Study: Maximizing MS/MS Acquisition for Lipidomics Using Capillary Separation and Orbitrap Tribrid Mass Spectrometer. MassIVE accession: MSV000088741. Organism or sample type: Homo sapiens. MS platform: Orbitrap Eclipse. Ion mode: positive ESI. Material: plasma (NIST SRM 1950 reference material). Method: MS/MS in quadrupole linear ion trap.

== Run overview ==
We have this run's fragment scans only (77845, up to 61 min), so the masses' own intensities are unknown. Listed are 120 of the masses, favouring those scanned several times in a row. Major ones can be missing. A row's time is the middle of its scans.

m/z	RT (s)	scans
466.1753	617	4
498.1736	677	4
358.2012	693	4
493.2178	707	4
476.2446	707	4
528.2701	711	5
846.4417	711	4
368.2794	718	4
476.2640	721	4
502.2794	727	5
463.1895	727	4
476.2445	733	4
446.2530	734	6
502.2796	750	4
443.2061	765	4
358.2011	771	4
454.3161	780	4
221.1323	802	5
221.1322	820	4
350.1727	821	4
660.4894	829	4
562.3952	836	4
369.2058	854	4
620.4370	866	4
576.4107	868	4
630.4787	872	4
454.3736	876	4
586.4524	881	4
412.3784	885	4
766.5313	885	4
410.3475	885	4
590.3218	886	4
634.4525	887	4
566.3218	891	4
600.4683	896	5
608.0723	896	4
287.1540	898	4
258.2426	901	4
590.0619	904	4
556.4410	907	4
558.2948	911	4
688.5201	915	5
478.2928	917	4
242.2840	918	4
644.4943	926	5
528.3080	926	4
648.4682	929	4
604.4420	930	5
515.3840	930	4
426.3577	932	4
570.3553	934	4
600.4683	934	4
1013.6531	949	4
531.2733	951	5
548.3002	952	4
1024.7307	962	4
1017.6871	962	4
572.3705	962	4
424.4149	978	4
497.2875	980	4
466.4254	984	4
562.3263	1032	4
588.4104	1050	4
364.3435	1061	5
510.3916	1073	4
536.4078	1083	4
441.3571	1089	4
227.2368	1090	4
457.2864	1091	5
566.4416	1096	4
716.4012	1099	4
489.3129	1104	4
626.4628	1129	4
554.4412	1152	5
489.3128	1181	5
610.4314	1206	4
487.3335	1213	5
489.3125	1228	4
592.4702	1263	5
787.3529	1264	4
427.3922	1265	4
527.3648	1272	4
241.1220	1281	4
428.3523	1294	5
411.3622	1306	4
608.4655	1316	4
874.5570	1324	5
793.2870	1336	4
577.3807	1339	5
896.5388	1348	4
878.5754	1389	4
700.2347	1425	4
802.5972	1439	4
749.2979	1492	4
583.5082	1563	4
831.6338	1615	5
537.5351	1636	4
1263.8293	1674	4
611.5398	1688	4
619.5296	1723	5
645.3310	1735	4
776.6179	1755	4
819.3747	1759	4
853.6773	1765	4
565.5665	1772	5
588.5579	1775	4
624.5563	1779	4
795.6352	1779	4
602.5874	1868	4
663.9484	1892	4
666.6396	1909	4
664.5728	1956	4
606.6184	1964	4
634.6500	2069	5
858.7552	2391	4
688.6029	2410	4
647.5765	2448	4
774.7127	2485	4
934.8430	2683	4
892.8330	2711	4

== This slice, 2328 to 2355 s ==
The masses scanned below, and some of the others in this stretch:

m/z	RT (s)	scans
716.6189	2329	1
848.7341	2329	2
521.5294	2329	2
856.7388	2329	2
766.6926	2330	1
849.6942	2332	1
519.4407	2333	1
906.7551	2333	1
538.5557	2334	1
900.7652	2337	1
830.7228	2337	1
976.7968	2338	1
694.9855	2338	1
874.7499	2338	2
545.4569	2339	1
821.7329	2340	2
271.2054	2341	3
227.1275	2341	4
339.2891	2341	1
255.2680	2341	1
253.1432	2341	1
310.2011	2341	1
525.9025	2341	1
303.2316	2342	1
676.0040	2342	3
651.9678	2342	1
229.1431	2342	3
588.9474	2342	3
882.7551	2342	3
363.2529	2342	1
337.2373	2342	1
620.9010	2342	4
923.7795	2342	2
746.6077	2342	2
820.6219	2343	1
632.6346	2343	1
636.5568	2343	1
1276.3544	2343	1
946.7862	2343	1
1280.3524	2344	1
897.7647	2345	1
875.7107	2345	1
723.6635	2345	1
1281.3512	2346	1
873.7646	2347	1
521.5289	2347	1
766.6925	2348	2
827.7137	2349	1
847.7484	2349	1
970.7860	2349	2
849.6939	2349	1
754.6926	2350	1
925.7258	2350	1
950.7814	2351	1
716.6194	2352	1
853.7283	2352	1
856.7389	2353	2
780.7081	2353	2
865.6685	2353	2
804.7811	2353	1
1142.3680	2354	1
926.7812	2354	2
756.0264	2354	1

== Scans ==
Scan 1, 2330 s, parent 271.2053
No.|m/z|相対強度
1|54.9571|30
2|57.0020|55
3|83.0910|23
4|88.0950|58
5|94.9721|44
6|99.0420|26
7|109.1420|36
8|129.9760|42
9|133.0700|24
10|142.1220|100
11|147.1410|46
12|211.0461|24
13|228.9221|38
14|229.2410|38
Unknown.

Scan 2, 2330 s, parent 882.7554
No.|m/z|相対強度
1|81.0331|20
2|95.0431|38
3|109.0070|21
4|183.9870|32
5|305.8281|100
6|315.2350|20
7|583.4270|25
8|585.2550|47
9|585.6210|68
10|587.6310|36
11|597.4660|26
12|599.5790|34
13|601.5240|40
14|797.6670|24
Best ion formula, uncertain: C56H100NO6+.

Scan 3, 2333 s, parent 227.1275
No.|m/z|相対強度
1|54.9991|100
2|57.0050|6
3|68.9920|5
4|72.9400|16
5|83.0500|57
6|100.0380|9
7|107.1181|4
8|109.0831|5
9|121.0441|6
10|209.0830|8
Best ion formula, uncertain: C12H19O4+. This scan alone may not settle the call.

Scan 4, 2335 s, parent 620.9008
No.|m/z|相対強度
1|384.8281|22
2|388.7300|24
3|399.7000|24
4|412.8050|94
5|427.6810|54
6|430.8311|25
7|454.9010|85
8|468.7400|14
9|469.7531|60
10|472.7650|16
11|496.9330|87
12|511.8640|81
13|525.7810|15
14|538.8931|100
Reads as inorganic or metal-containing ion.

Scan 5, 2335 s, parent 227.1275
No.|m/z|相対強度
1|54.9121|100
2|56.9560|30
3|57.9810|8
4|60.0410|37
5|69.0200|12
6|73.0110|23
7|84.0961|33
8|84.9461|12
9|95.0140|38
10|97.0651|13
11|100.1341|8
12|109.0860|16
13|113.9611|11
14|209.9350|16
Best ion formula, uncertain: C12H19O4+. This scan alone may not settle the call. Much of the strong signal is not assigned to this ion.

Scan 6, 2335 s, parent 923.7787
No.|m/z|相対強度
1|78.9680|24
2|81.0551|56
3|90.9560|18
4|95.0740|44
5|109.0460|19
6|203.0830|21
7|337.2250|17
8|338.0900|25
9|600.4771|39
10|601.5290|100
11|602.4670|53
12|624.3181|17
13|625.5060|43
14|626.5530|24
Best ion formula, uncertain: C58H103N2O6+. This ion alone may not settle the call.

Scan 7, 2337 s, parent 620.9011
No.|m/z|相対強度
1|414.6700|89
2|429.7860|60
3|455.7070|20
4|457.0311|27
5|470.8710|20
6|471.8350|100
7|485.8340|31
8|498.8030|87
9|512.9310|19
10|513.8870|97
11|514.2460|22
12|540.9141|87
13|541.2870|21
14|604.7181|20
Reads as inorganic or metal-containing ion.

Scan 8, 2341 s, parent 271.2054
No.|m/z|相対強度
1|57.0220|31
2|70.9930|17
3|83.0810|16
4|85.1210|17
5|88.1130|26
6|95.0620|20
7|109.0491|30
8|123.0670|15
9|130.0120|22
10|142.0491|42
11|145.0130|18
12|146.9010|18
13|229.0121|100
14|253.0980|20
Unknown.

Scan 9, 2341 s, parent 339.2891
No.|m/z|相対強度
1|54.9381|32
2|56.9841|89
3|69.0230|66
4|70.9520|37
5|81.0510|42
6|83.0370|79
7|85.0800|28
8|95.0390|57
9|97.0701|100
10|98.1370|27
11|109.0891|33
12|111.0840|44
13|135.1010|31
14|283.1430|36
Best ion formula, uncertain: C21H39O3+. Possibly formed in the source. Much of the strong signal is not assigned to this ion.

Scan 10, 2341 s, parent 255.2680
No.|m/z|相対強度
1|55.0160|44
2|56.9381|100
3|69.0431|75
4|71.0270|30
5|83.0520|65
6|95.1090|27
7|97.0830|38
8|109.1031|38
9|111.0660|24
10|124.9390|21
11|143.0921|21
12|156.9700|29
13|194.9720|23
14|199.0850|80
Unassigned.

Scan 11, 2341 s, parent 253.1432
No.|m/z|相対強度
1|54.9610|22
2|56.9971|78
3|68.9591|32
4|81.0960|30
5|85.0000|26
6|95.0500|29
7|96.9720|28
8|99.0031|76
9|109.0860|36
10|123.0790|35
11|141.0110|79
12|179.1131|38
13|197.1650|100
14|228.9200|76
Not annotated.

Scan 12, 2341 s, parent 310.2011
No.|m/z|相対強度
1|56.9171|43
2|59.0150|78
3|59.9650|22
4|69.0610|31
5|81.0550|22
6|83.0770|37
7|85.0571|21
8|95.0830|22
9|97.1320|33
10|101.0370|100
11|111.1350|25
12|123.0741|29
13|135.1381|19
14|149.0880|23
Best ion formula, uncertain: C17H28NO4+. Much of the strong signal is not assigned to this ion.

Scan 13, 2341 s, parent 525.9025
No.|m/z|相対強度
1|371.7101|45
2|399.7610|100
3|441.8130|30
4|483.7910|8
Reads as inorganic or metal-containing ion.

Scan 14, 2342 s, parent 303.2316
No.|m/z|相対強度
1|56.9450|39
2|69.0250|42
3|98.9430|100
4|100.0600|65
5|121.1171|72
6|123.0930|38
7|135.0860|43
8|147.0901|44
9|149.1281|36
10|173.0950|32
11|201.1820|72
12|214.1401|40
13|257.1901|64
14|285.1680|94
Best ion formula, uncertain: C20H31O2+. Much of the strong signal is not assigned to this ion.

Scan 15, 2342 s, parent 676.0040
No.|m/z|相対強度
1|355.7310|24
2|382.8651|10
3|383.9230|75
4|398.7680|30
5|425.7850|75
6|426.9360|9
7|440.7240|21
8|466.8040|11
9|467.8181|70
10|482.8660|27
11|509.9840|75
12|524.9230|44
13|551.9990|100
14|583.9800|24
Reads as inorganic or metal-containing ion.

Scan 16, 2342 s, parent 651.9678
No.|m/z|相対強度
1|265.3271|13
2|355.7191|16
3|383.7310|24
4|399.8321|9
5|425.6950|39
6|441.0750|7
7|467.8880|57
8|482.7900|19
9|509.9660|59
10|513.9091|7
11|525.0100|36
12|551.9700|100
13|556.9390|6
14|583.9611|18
Reads as inorganic or metal-containing ion.

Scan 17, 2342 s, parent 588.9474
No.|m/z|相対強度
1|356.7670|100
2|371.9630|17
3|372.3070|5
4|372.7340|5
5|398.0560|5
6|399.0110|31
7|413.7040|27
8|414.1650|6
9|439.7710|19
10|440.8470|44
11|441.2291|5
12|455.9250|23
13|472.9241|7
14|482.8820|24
Reads as inorganic or metal-containing ion.

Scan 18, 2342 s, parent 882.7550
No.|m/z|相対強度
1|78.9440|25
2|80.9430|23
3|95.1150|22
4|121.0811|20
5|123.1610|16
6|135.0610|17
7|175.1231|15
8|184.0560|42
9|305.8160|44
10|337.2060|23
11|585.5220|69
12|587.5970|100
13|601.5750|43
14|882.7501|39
Composition C56H100NO6+; not identified further. Much of the strong signal is not assigned to this ion.

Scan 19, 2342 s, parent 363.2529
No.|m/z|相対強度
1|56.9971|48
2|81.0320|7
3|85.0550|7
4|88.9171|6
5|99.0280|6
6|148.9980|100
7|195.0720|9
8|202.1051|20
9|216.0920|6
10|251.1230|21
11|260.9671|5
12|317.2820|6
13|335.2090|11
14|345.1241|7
Best ion formula, uncertain: C22H35O4+. Much of the strong signal is not assigned to this ion.

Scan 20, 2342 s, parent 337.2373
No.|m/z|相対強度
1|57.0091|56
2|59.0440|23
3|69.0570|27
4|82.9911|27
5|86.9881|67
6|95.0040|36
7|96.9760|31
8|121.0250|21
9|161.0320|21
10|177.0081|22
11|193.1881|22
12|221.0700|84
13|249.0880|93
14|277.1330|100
Best ion formula, uncertain: C20H33O4+. Much of the strong signal is not assigned to this ion.

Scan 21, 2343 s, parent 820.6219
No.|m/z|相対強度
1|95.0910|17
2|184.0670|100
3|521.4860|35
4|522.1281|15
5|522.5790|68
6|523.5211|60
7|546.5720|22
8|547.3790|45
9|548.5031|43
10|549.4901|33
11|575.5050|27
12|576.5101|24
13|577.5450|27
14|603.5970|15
Best ion formula, uncertain: C48H87NO7P+.
Fragment ions:
m/z 575.5050 C40H65NO+•
m/z 549.4901 C38H63NO+•
m/z 548.5031 C35H66NO3+
m/z 547.3790 C32H54NO4P+•
m/z 523.5211 C38H67+

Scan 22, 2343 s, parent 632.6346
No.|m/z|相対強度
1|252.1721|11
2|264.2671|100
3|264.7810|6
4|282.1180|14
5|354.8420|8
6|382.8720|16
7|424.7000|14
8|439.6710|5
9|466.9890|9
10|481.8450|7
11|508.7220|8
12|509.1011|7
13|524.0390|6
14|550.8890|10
Lipid: Cer 18:1;O2/24:0 (C42H83NO3, [M+H-H2O]+).
Fragment ions:
m/z 264.2671 C18H34N+

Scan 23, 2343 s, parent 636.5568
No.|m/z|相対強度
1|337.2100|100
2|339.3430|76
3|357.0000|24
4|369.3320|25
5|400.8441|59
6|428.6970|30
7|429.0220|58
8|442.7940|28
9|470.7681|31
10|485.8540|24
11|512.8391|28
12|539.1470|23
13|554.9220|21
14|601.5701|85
Best ion formula, uncertain: C39H74NO5+. Much of the strong signal is not assigned to this ion.

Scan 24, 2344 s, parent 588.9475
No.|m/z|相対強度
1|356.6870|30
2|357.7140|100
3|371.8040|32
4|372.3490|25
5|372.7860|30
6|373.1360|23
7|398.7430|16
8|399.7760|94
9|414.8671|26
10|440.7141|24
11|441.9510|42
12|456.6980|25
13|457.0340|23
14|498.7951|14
Reads as inorganic or metal-containing ion.

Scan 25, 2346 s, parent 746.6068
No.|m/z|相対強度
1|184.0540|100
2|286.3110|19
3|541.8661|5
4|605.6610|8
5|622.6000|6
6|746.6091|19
Best ion formula, uncertain: C42H85NO7P+. Much of the strong signal is not assigned to this ion.

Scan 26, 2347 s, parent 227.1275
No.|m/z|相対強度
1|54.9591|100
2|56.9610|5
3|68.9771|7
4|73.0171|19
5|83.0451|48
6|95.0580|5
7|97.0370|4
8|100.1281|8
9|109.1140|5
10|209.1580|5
Best ion formula, uncertain: C12H19O4+. This scan alone may not settle the call. Much of the strong signal is not assigned to this ion.

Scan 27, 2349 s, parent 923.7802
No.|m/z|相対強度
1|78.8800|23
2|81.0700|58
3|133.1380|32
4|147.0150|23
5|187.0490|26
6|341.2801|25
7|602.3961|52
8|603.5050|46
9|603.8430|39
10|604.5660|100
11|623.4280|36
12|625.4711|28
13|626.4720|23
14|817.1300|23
Best ion formula, uncertain: C58H103N2O6+. This ion alone may not settle the call.

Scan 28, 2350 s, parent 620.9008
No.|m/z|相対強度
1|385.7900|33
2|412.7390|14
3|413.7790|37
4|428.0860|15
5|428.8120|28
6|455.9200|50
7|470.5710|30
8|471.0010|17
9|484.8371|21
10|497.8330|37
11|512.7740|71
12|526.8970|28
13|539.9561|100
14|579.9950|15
Reads as inorganic or metal-containing ion.

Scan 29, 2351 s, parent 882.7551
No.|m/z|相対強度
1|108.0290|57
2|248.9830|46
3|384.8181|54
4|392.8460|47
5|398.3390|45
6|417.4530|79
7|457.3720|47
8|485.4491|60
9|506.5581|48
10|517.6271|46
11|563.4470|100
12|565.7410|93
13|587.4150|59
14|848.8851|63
Best ion formula, uncertain: C56H100NO6+. Much of the strong signal is not assigned to this ion.

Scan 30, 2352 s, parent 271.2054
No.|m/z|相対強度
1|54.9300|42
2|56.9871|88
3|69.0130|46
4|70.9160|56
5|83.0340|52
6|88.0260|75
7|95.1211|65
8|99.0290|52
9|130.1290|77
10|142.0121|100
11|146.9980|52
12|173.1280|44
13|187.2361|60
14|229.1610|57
No annotation.

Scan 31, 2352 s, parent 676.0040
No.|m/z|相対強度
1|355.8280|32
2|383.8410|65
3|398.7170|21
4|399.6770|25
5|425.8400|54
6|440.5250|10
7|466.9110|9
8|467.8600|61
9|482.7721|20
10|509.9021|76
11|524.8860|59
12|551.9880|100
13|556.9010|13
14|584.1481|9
Reads as inorganic or metal-containing ion.

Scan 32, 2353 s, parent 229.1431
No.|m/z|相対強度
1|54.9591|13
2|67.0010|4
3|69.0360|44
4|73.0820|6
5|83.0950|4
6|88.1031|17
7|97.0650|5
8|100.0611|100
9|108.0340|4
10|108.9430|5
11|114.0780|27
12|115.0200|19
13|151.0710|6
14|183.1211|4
Best ion formula, uncertain: C12H21O4+. This ion alone may not settle the call. Much of the strong signal is not assigned to this ion.

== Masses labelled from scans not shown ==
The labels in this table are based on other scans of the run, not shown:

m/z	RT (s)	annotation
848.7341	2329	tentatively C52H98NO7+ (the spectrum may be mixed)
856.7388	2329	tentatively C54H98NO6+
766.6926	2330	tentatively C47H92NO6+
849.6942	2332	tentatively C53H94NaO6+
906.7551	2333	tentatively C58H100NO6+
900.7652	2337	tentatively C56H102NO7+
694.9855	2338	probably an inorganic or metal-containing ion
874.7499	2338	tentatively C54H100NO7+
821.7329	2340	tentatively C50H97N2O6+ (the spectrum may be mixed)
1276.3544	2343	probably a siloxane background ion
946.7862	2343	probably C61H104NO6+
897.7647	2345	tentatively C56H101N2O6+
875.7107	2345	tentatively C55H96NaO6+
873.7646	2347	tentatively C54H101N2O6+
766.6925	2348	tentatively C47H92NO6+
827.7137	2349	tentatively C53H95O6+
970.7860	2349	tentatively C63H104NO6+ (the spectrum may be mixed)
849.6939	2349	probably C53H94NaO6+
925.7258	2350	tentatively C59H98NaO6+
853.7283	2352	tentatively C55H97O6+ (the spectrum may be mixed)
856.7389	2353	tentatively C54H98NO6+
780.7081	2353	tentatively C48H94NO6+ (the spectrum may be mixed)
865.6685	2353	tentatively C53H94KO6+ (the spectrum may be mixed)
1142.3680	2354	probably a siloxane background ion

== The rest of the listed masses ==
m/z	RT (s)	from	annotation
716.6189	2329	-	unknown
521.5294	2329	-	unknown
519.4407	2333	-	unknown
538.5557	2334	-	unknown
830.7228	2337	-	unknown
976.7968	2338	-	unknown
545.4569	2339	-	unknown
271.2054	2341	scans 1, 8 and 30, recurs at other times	unknown (perhaps background, or a peak's tail)
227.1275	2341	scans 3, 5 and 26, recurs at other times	tentatively C12H19O4+ (perhaps background, or a peak's tail)
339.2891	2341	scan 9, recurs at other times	tentatively C21H39O3+ (the spectrum may be mixed) (perhaps background, or a peak's tail)
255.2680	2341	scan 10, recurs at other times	unknown (perhaps background, or a peak's tail)
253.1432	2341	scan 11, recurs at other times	unknown (perhaps background, or a peak's tail)
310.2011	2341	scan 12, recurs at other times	tentatively C17H28NO4+ (the spectrum may be mixed) (perhaps background, or a peak's tail)
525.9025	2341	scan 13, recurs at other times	probably an inorganic or metal-containing ion (perhaps background, or a peak's tail)
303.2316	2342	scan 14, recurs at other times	tentatively C20H31O2+ (the spectrum may be mixed) (perhaps background, or a peak's tail)
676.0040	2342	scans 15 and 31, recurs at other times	probably an inorganic or metal-containing ion (perhaps background, or a peak's tail)
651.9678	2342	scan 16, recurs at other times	probably an inorganic or metal-containing ion (perhaps background, or a peak's tail)
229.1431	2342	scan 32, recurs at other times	tentatively C12H21O4+ (the spectrum may be mixed) (perhaps background, or a peak's tail)
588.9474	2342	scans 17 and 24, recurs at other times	probably an inorganic or metal-containing ion (perhaps background, or a peak's tail)
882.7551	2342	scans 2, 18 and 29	tentatively C56H100NO6+
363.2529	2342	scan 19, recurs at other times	tentatively C22H35O4+ (the spectrum may be mixed) (perhaps background, or a peak's tail)
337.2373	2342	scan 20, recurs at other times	tentatively C20H33O4+ (the spectrum may be mixed) (perhaps background, or a peak's tail)
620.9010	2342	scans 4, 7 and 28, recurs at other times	probably an inorganic or metal-containing ion (perhaps background, or a peak's tail)
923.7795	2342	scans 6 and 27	tentatively C58H103N2O6+
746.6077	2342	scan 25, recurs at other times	tentatively C42H85NO7P+ (the spectrum may be mixed) (perhaps background, or a peak's tail)
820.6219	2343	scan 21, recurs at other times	tentatively C48H87NO7P+ (perhaps background, or a peak's tail)
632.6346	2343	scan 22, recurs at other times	Cer 18:1;O2/24:0, C42H83NO3 [M+H-H2O]+ (perhaps background, or a peak's tail)
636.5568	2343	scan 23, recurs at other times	tentatively C39H74NO5+ (the spectrum may be mixed) (perhaps background, or a peak's tail)
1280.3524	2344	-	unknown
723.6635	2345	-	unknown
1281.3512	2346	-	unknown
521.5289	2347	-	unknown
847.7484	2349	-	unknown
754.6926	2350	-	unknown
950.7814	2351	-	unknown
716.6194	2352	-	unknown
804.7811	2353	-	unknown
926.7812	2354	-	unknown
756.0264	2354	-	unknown